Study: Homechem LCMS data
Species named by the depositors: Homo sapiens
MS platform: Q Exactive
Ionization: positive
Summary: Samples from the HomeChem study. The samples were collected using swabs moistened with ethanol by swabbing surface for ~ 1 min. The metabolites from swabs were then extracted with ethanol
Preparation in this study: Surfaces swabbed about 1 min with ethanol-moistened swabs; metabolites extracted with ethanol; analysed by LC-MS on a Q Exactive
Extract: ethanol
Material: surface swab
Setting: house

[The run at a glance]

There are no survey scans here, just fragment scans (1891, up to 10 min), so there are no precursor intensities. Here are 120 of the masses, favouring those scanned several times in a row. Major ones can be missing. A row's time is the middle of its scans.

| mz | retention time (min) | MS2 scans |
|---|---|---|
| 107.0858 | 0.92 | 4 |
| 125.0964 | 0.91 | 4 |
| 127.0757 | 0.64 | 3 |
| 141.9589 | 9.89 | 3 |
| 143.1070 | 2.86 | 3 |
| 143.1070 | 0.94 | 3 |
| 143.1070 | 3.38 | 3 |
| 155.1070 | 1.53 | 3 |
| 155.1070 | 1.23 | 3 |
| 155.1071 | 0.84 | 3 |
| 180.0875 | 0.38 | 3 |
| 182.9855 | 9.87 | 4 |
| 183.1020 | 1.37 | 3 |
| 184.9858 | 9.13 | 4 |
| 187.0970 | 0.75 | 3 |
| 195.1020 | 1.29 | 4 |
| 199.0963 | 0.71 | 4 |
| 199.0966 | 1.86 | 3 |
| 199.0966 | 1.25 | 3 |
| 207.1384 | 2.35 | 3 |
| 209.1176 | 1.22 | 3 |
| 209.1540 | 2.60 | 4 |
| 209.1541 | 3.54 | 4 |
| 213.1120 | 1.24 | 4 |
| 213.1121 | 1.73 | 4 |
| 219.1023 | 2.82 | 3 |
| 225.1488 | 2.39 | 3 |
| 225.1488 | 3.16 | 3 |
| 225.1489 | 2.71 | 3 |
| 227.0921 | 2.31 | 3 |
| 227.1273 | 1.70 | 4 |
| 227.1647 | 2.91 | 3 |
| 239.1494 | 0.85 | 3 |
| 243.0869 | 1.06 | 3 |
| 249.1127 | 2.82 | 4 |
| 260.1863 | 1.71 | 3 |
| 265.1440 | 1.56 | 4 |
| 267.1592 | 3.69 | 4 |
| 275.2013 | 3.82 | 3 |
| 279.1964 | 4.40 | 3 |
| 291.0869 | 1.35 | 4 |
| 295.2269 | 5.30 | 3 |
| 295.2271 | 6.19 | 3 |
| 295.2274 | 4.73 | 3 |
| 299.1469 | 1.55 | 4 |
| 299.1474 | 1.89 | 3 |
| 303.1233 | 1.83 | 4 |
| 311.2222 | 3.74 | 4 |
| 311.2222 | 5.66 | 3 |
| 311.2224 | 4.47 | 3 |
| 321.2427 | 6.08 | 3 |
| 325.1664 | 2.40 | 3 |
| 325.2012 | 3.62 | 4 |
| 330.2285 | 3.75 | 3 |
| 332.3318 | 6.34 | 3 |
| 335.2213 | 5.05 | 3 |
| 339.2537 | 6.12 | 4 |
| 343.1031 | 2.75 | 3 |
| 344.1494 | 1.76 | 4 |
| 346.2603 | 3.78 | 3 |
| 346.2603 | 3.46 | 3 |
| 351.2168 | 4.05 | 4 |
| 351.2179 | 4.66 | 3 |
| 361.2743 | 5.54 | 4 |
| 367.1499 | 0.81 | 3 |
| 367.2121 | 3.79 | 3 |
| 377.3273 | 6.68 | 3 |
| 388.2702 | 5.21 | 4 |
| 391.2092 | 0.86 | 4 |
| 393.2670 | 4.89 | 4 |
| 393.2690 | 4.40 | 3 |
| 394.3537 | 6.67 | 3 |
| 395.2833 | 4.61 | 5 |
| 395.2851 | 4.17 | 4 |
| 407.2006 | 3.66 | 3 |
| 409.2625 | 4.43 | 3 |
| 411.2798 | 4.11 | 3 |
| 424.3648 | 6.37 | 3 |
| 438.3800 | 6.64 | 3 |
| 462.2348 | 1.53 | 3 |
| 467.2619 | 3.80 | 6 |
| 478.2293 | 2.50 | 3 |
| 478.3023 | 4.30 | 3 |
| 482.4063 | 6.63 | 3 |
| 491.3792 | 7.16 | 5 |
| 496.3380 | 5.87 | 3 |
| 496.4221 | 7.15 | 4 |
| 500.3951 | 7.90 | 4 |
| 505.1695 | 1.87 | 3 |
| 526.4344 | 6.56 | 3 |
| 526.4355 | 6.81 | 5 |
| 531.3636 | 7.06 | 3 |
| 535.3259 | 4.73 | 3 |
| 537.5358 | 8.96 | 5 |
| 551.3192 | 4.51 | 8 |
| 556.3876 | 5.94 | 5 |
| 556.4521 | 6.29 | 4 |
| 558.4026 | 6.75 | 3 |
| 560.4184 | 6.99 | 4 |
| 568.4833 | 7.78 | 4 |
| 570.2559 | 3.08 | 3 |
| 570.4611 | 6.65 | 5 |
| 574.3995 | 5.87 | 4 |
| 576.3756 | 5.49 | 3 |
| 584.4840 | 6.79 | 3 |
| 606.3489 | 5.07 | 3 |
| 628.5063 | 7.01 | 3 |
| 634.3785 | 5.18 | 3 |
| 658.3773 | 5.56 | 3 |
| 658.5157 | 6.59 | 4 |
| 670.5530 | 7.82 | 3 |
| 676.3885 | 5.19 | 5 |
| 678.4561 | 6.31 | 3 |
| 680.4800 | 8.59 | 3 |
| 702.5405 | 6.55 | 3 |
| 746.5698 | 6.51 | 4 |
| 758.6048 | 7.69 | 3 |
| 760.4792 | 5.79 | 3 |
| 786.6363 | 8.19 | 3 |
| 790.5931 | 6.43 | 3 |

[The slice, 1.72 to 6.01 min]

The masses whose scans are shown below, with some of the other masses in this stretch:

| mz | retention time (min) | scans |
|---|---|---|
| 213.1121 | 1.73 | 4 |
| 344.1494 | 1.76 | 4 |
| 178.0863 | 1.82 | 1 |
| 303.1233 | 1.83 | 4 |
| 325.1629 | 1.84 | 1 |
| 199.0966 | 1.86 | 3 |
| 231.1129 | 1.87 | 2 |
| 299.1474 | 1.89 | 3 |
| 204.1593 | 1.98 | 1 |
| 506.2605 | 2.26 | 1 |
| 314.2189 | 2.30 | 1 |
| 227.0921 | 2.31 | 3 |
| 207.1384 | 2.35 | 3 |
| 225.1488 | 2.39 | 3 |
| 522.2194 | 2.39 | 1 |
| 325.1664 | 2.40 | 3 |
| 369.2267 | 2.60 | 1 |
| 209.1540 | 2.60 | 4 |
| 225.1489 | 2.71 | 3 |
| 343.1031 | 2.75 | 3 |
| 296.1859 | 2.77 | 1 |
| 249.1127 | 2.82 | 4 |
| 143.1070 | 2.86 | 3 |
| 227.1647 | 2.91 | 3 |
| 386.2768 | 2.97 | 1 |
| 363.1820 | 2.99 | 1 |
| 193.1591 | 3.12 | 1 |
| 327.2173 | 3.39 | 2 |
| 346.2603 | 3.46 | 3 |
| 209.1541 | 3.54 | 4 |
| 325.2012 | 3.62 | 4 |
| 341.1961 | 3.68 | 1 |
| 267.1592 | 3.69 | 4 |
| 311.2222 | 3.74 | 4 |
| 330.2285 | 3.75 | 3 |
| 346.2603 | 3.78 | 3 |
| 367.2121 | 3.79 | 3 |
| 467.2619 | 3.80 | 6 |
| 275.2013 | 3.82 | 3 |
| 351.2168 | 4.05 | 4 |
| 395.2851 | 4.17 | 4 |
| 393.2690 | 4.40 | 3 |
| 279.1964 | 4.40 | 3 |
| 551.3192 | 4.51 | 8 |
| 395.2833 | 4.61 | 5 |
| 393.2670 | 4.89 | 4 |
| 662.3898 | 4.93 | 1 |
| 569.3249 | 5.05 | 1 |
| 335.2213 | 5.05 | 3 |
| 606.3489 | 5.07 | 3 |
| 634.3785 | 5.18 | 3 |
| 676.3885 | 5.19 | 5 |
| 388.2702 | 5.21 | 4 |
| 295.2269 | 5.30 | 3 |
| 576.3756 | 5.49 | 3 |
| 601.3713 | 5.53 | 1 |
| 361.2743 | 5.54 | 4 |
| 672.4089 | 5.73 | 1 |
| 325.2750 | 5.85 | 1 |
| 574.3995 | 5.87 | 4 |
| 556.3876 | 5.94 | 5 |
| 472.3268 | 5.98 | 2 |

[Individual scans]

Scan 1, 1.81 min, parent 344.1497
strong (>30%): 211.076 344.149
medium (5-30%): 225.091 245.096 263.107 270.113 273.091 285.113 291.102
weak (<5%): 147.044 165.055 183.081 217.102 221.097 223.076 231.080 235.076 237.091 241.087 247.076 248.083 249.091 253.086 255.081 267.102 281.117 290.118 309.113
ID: Ion formula probably C19H22NO5+. Confidence 0.84.
Peak formulas, by exact mass: 344.149 precursor; 291.102 C19H15O3+ loss of 2 H2O + NH3; 285.113 C17H17O4+ loss of C2H5NO; 273.091 C19H13O2+; 270.113 C16H16NO3+ loss of C3H6O2; 263.107 C18H15O2+; 249.091 C17H13O2+; 245.096 C18H13O+; 225.091 C15H13O2+; 211.076 C14H11O2+; 147.044 C9H7O2+

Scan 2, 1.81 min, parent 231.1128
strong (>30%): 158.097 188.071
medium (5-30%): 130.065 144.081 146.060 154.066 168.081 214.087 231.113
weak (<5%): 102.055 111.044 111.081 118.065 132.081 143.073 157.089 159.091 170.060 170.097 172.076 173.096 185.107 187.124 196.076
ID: Neutral formula C13H14N2O2 ([M+H]+); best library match Tetrahydroharman-3-carboxylic acid, SMILES CC1NC(C(=O)O)Cc2c1[nH]c1ccccc21. Class: Alkaloids and derivatives > Harmala alkaloids.
Peak formulas, by exact mass: 231.113 precursor; 214.087 C13H12NO2+ loss of NH3; 196.076 C13H10NO+ loss of H2O + NH3; 188.071 C11H10NO2+ loss of C2H5N; 187.124 C12H15N2+ loss of CO2; 185.107 C12H13N2+ loss of CH2O2; 172.076 C11H10NO+ loss of C2H5NO; 170.097 C12H12N+ loss of CH3NO2; 170.060 C11H8NO+ loss of C2H7NO; 168.081 C12H10N+ loss of CH5NO2; 159.091 C10H11N2+ tryptophan immonium; 158.097 C11H12N+ loss of C2H3NO2; 154.066 C11H8N+ loss of C2H7NO2; 146.060 C9H8NO+ loss of C4H7NO; 144.081 C10H10N+ loss of C3H5NO2; 132.081 C9H10N+ loss of C4H5NO2; 130.065 C9H8N+ indolylmethyl (quinolinium); 118.065 C8H8N+; 102.055 C4H8NO2+

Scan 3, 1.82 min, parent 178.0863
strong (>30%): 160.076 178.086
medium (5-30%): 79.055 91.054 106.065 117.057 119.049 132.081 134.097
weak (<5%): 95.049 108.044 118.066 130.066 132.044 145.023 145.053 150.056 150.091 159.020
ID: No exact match. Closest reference: Loroquine, O=C1CCn2ccc(CO)c21 ([M+H]+ 152.0706), shifted by +26.0157 (+C2H2). 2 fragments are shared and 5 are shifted. Likely C10H11NO2, observed as [M+H]+. The link is tentative.
Peak formulas, by exact mass: 178.086 precursor; 160.076 C10H10NO+ loss of H2O; 150.091 C9H12NO+ loss of CO; 132.081 C9H10N+ loss of CH2O2; 108.044 C6H6NO+ loss of C4H6O; 106.065 C7H8N+ loss of C3H4O2; 95.049 C6H7O+ loss of C4H5NO; 91.054 C7H7+ loss of C3H5NO2; 79.055 C6H7+ loss of C4H5NO2

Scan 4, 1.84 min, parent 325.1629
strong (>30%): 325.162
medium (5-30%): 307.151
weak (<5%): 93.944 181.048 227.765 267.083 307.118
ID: C15H26NaO6+; most likely C15H26O6 as [M+Na]+. No structure assigned. Confidence 0.91.
Peak formulas, by exact mass: 325.162 precursor; 307.151 C15H24NaO5+ loss of H2O; 267.083 C11H16NaO6+ loss of C4H10; 181.048 C7H10NaO4+

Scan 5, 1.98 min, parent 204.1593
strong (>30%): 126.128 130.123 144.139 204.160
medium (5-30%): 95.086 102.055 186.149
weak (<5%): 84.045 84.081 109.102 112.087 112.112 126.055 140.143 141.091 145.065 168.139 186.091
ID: Ion formula C10H22NO3+; adduct and structure open. Confidence 1.00. Class: Carboxylic acids and derivatives.
Peak formulas, by exact mass: 204.160 precursor; 186.149 C10H20NO2+ loss of H2O; 144.139 C8H18NO+ loss of C2H4O2; 130.123 C7H16NO+ loss of C3H6O2; 126.128 C8H16N+ loss of C2H6O3; 102.055 C4H8NO2+; 95.086 C7H11+

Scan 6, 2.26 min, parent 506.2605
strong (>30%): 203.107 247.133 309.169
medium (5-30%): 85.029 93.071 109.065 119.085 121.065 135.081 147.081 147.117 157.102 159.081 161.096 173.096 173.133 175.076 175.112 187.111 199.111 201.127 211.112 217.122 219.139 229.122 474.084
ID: C23H40NO11+; most likely C23H36O11 as [M+NH4]+. No structure assigned. Confidence 0.91.
Peak formulas, by exact mass: 309.169 C17H25O5+; 247.133 C15H19O3+; 229.122 C15H17O2+; 219.139 C14H19O2+; 217.122 C14H17O2+; 211.112 C15H15O+; 203.107 C13H15O2+; 201.127 C14H17O+; 199.111 C14H15O+; 187.111 C13H15O+; 175.112 C12H15O+; 175.076 C11H11O2+; 173.133 C13H17+; 173.096 C12H13O+; 161.096 C11H13O+; 159.081 C11H11O+; 157.102 C12H13+; 147.117 C11H15+; 147.081 C10H11O+; 121.065 C8H9O+; 119.085 C9H11+; 109.065 C7H9O+; 93.071 C7H9+; 85.029 C4H5O2+

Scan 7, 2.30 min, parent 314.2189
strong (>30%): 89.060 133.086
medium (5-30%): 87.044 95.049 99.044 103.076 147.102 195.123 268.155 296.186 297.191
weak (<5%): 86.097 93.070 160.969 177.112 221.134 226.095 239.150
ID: C13H32NO7+; most likely C13H28O7 as [M+NH4]+. No structure assigned. Confidence 0.98. Class: Organooxygen compounds.
Peak formulas, by exact mass: 297.191 C13H29O7+ loss of NH3; 195.123 C8H19O5+; 147.102 C7H15O3+; 103.076 C5H11O2+; 99.044 C5H7O2+; 95.049 C6H7O+; 89.060 C4H9O2+; 87.044 C4H7O2+

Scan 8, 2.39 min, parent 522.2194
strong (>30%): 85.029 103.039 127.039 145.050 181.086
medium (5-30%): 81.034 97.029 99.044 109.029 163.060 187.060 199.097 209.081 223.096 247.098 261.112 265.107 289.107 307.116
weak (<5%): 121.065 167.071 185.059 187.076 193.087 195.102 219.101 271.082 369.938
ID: C22H36NO13+; most likely C22H32O13 as [M+NH4]+. No structure assigned. Confidence 0.99.
Peak formulas, by exact mass: 265.107 C14H17O5+; 261.112 C15H17O4+; 247.098 C14H15O4+; 223.096 C12H15O4+; 209.081 C11H13O4+; 199.097 C10H15O4+; 187.060 C8H11O5+; 181.086 C10H13O3+; 163.060 C6H11O5+; 145.050 C6H9O4+; 127.039 C6H7O3+; 109.029 C6H5O2+; 103.039 C4H7O3+; 99.044 C5H7O2+; 97.029 C5H5O2+; 85.029 C4H5O2+; 81.034 C5H5O+

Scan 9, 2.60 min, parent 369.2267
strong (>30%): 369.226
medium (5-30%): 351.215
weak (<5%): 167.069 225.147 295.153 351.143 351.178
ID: C18H34NaO6+; most likely C18H34O6 as [M+Na]+. No structure assigned. Confidence 0.98.
Peak formulas, by exact mass: 369.226 precursor; 351.215 C18H32NaO5+ loss of H2O; 295.153 C14H24NaO5+ loss of C4H10O; 225.147 C11H22NaO3+; 167.069 C7H12NaO3+
Structure candidates for C18H34O6 [M+Na]+, most likely first: Phloionic acid, O=C(O)CCCCCCCC(O)C(O)CCCCCCCC(=O)O (14%); 13-(2,3-dihydroxycyclopentyl)-6,7-dihydroxytridecanoic acid, O=C(O)CCCCC(O)C(O)CCCCCCC1CCC(O)C1O (3%); not listed (83%)

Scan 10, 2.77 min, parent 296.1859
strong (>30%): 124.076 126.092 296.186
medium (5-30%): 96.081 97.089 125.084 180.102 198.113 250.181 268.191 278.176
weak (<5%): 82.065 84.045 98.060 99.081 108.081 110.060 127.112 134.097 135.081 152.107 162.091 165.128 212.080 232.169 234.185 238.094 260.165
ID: Ion formula C16H26NO4+; adduct and structure open. Confidence 0.99.
Peak formulas, by exact mass: 296.186 precursor; 278.176 C16H24NO3+ loss of H2O; 268.191 C15H26NO3+ loss of CO; 260.165 C16H22NO2+ loss of 2 H2O; 250.181 C15H24NO2+ loss of CH2O2; 198.113 C10H16NO3+ loss of C6H10O; 180.102 C10H14NO2+; 162.091 C10H12NO+; 152.107 C9H14NO+; 134.097 C9H12N+; 126.092 C7H12NO+; 124.076 C7H10NO+; 108.081 C7H10N+; 99.081 C6H11O+; 96.081 C6H10N+; 82.065 C5H8N+

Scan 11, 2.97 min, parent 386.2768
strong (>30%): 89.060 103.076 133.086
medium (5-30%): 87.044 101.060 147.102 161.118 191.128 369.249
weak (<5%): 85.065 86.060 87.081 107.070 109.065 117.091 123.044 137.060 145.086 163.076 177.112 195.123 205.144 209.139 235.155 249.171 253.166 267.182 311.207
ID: C17H40NO8+; most likely C17H36O8 as [M+NH4]+. No structure assigned. Confidence 0.96. Class: Organooxygen compounds.
Peak formulas, by exact mass: 369.249 C17H37O8+ loss of NH3; 205.144 C10H21O4+; 191.128 C9H19O4+; 161.118 C8H17O3+; 147.102 C7H15O3+; 103.076 C5H11O2+; 101.060 C5H9O2+; 89.060 C4H9O2+; 87.044 C4H7O2+

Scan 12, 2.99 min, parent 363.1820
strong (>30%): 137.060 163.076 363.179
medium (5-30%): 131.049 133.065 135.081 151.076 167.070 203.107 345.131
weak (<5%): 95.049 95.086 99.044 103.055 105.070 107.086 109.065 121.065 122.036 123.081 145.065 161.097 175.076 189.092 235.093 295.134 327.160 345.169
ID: Level 3: C20H26O6 | [M+H]+ | Secoisolariciresinol or isomer | COc1cc(CC(CO)C(CO)Cc2ccc(O)c(OC)c2)ccc1O. Class: Lignans, neolignans and related compounds / Dibenzylbutane lignans.
Peak formulas, by exact mass: 363.179 precursor; 203.107 C13H15O2+; 189.092 C12H13O2+; 175.076 C11H11O2+; 163.076 C10H11O2+; 151.076 C9H11O2+; 145.065 C10H9O+; 137.060 C8H9O2+; 133.065 C9H9O+; 131.049 C9H7O+; 105.070 C8H9+; 103.055 C8H7+

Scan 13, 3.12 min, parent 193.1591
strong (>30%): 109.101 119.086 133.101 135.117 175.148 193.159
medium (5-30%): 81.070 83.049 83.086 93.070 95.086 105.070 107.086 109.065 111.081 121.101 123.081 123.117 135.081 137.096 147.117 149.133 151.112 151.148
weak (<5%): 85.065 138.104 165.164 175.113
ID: Level 3: related to the [M+H]+ ion of b-Caryophyllene oxide, C=C1CCC2OC2(C)CCC2C1CC2(C)C, with -C2H4 (-28.0313 Da). (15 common, 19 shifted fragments) Ion C13H21O+, neutral C13H20O. The link is tentative.
Peak formulas, by exact mass: 193.159 precursor; 175.148 C13H19+ loss of H2O; 151.112 C10H15O+ loss of C3H6; 149.133 C11H17+ loss of C2H4O; 147.117 C11H15+ loss of C2H6O; 137.096 C9H13O+ loss of C4H8; 135.117 C10H15+ loss of C3H6O; 123.117 C9H15+ loss of C4H6O; 119.086 C9H11+ loss of C4H10O; 111.081 C7H11O+ loss of C6H10; 109.101 C8H13+ loss of C5H8O; 109.065 C7H9O+ loss of C6H12; 107.086 C8H11+ loss of C5H10O; 105.070 C8H9+ loss of C5H12O; 95.086 C7H11+ loss of C6H10O; 93.070 C7H9+; 85.065 C5H9O+; 83.086 C6H11+; 83.049 C5H7O+; 81.070 C6H9+

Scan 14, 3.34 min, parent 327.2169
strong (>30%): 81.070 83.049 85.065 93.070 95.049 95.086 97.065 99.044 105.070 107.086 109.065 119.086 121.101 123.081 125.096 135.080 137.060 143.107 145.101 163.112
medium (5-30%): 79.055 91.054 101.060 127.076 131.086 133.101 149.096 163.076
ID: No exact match. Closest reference: FA 18:3;O2 ([M+H-H2O]+ 293.2111), shifted by +34.0055 (+H2O2). (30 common, 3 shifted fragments) Ion formula C18H31O5+. The scaffold is a hypothesis.
Peak formulas, by exact mass: 163.112 C11H15O+; 149.096 C10H13O+; 145.101 C11H13+; 143.107 C8H15O2+; 131.086 C10H11+; 127.076 C7H11O2+; 119.086 C9H11+; 109.065 C7H9O+; 107.086 C8H11+; 105.070 C8H9+; 101.060 C5H9O2+; 97.065 C6H9O+; 95.086 C7H11+; 95.049 C6H7O+; 93.070 C7H9+; 91.054 C7H7+; 85.065 C5H9O+; 83.049 C5H7O+; 81.070 C6H9+; 79.055 C6H7+

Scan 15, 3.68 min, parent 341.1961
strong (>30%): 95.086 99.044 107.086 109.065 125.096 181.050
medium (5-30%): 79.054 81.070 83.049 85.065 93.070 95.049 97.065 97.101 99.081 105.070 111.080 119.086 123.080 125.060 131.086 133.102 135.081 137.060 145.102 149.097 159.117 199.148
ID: C18H29O6+; most likely C18H28O6 as [M+H]+. No structure assigned. Confidence 0.93.
Peak formulas, by exact mass: 199.148 C15H19+; 181.050 C9H9O4+; 159.117 C12H15+; 149.097 C10H13O+; 145.102 C11H13+; 137.060 C8H9O2+; 131.086 C10H11+; 125.060 C7H9O2+; 119.086 C9H11+; 111.080 C7H11O+; 109.065 C7H9O+; 107.086 C8H11+; 105.070 C8H9+; 99.081 C6H11O+; 99.044 C5H7O2+; 97.101 C7H13+; 97.065 C6H9O+; 95.086 C7H11+; 95.049 C6H7O+; 93.070 C7H9+; 85.065 C5H9O+; 83.049 C5H7O+; 81.070 C6H9+; 79.054 C6H7+

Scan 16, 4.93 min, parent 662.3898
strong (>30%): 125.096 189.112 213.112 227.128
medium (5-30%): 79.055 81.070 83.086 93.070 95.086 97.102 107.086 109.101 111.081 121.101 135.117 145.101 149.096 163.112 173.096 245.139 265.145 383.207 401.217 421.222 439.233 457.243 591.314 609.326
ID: Ranked ion formulas (unconfirmed): C36H56NO10+ 0.21; C29H61NO13P+ 0.09. By mass alone: 149.096 C10H13O+, 145.101 C11H13+, 135.117 C10H15+, 111.081 C7H11O+, 109.101 C8H13+, 107.086 C8H11+, 97.102 C7H13+, 95.086 C7H11+, 93.070 C7H9+, 83.086 C6H11+, 81.070 C6H9+, 79.055 C6H7+.

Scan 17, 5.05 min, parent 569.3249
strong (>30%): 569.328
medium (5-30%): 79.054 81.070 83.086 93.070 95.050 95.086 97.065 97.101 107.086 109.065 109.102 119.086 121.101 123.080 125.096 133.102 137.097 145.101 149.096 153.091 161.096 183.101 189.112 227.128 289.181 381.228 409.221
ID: Ranked ion formulas (unconfirmed): C30H50O8P+ 0.38; C32H45N2O7+ 0.10. By mass alone: 149.096 C10H13O+, 145.101 C11H13+, 137.097 C9H13O+, 119.086 C9H11+, 109.102 C8H13+, 109.065 C7H9O+, 107.086 C8H11+, 97.101 C7H13+, 97.065 C6H9O+, 95.086 C7H11+, 95.050 C6H7O+, 93.070 C7H9+, 83.086 C6H11+, 81.070 C6H9+, 79.054 C6H7+.

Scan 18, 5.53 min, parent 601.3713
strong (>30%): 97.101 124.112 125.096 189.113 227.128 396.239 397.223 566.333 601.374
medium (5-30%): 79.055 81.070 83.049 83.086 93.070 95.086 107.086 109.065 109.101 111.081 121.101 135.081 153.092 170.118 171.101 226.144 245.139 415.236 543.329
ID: Ion formula probably C30H53N2O10+. Confidence 0.56.
Peak formulas, by exact mass: 601.374 precursor; 566.333 C30H48NO9+ loss of H2O + NH3; 543.329 C27H47N2O9+ loss of C3H6O; 397.223 C21H33O7+; 396.239 C21H34NO6+; 245.139 C12H21O5+; 227.128 C12H19O4+; 226.144 C12H20NO3+; 189.113 C9H17O4+; 171.101 C9H15O3+; 170.118 C9H16NO2+; 153.092 C9H13O2+; 124.112 C8H14N+; 111.081 C7H11O+; 109.101 C8H13+; 109.065 C7H9O+; 107.086 C8H11+; 97.101 C7H13+; 95.086 C7H11+; 93.070 C7H9+; 83.086 C6H11+; 83.049 C5H7O+; 81.070 C6H9+; 79.055 C6H7+

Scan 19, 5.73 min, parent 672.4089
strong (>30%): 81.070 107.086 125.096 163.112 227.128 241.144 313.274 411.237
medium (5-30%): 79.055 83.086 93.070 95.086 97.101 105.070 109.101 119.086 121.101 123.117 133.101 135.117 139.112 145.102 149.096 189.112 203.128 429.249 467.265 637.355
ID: Ranked ion formulas (unconfirmed): C36H59NNaO9+ 0.08. By mass alone: 163.112 C11H15O+, 149.096 C10H13O+, 145.102 C11H13+, 135.117 C10H15+, 123.117 C9H15+, 119.086 C9H11+, 109.101 C8H13+, 107.086 C8H11+, 105.070 C8H9+, 97.101 C7H13+, 95.086 C7H11+, 93.070 C7H9+, 83.086 C6H11+, 81.070 C6H9+, 79.055 C6H7+.

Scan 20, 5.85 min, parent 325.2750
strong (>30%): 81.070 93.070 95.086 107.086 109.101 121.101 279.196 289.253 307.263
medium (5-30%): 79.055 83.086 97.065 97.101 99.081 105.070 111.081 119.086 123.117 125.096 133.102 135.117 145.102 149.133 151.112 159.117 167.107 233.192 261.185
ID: Ion formula C20H37O3+; adduct and structure open. Confidence 1.00.
Peak formulas, by exact mass: 307.263 C20H35O2+ loss of H2O; 289.253 C20H33O+ loss of 2 H2O; 167.107 C10H15O2+; 159.117 C12H15+; 151.112 C10H15O+; 149.133 C11H17+; 145.102 C11H13+; 135.117 C10H15+; 123.117 C9H15+; 119.086 C9H11+; 111.081 C7H11O+; 109.101 C8H13+; 107.086 C8H11+; 105.070 C8H9+; 99.081 C6H11O+; 97.101 C7H13+; 97.065 C6H9O+; 95.086 C7H11+; 93.070 C7H9+; 83.086 C6H11+; 81.070 C6H9+; 79.055 C6H7+

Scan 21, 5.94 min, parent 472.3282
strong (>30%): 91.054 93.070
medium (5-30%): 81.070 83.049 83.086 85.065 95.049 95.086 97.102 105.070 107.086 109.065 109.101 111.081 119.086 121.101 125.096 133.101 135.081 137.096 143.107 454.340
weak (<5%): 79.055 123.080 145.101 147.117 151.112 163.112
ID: Ion formula probably C25H46NO7+. Confidence 0.62.
Peak formulas, by exact mass: 163.112 C11H15O+; 151.112 C10H15O+; 147.117 C11H15+; 145.101 C11H13+; 143.107 C8H15O2+; 137.096 C9H13O+; 119.086 C9H11+; 111.081 C7H11O+; 109.101 C8H13+; 109.065 C7H9O+; 107.086 C8H11+; 105.070 C8H9+; 97.102 C7H13+; 95.086 C7H11+; 95.049 C6H7O+; 93.070 C7H9+; 91.054 C7H7+; 85.065 C5H9O+; 83.086 C6H11+; 83.049 C5H7O+; 81.070 C6H9+; 79.055 C6H7+

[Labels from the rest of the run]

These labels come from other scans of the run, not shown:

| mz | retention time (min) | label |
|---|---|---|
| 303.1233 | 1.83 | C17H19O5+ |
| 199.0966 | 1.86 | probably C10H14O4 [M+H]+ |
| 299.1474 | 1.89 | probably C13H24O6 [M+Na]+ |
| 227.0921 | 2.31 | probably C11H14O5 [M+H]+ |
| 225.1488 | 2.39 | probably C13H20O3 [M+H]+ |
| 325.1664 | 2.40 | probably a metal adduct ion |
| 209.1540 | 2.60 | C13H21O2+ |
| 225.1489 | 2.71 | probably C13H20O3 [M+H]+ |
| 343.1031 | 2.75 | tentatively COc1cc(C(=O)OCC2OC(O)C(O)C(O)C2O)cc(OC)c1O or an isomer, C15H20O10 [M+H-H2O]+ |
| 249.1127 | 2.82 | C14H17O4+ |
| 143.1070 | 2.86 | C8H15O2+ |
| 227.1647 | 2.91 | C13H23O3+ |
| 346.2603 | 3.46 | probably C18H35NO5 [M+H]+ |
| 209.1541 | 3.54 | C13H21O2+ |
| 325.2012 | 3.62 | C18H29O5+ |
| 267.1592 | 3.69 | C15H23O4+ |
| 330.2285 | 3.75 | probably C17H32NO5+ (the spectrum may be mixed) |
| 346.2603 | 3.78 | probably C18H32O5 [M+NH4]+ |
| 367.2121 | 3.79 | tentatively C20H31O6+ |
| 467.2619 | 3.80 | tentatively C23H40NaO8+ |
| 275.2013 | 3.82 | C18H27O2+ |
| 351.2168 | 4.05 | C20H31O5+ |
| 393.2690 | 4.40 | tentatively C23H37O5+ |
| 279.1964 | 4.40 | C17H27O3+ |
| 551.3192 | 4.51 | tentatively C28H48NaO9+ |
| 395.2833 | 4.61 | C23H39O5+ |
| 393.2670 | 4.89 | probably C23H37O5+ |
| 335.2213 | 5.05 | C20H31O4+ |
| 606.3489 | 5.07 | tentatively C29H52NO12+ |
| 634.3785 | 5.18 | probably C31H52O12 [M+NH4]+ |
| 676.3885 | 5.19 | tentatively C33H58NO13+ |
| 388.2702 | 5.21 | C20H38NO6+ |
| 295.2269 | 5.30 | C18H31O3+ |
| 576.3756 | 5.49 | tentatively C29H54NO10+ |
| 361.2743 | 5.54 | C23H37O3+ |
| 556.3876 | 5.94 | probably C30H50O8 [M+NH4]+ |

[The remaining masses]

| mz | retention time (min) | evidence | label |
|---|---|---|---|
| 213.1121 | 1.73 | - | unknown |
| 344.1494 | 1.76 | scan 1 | tentatively C19H22NO5+ |
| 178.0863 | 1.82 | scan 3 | probably C10H11NO2 [M+H]+ |
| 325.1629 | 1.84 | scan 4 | probably C15H26O6 [M+Na]+ |
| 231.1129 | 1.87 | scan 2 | putatively Tetrahydroharman-3-carboxylic acid, C13H14N2O2 [M+H]+ |
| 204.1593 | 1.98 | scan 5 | C10H22NO3+ |
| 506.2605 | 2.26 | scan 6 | probably C23H36O11 [M+NH4]+ |
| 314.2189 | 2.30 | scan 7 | probably C13H28O7 [M+NH4]+ |
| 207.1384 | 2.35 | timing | probably [M+H-H2O]+ of the molecule that gives 225.1488 (C13H20O3) |
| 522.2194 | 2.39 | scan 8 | probably C22H32O13 [M+NH4]+ |
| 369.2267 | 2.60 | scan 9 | probably C18H34O6 [M+Na]+ |
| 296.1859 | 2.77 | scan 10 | C16H26NO4+ |
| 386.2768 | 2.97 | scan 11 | probably C17H36O8 [M+NH4]+ |
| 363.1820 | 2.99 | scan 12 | tentatively Secoisolariciresinol or an isomer, C20H26O6 [M+H]+ |
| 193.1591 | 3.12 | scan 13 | probably C13H20O [M+H]+ |
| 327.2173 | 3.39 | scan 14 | C18H31O5+ |
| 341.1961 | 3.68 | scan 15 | probably C18H28O6 [M+H]+ |
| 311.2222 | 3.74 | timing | probably [M+H-H2O]+ of the molecule that gives 346.2603 (C18H32O5) |
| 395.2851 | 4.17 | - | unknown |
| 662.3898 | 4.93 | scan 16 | unknown |
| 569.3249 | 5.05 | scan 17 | unknown |
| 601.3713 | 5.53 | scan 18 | tentatively C30H53N2O10+ |
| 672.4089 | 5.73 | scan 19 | unknown |
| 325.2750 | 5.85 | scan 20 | C20H37O3+ |
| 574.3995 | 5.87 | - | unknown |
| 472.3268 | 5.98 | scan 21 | tentatively C25H46NO7+ |

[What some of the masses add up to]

- At 2.39 min, 2 masses probably come from one molecule, C13H20O3: 225.1488 [M+H]+ and 207.1384 [M+H-H2O]+.
- At 3.78 min, 2 masses probably come from one molecule, C18H32O5: 346.2603 [M+NH4]+ and 311.2222 [M+H-H2O]+.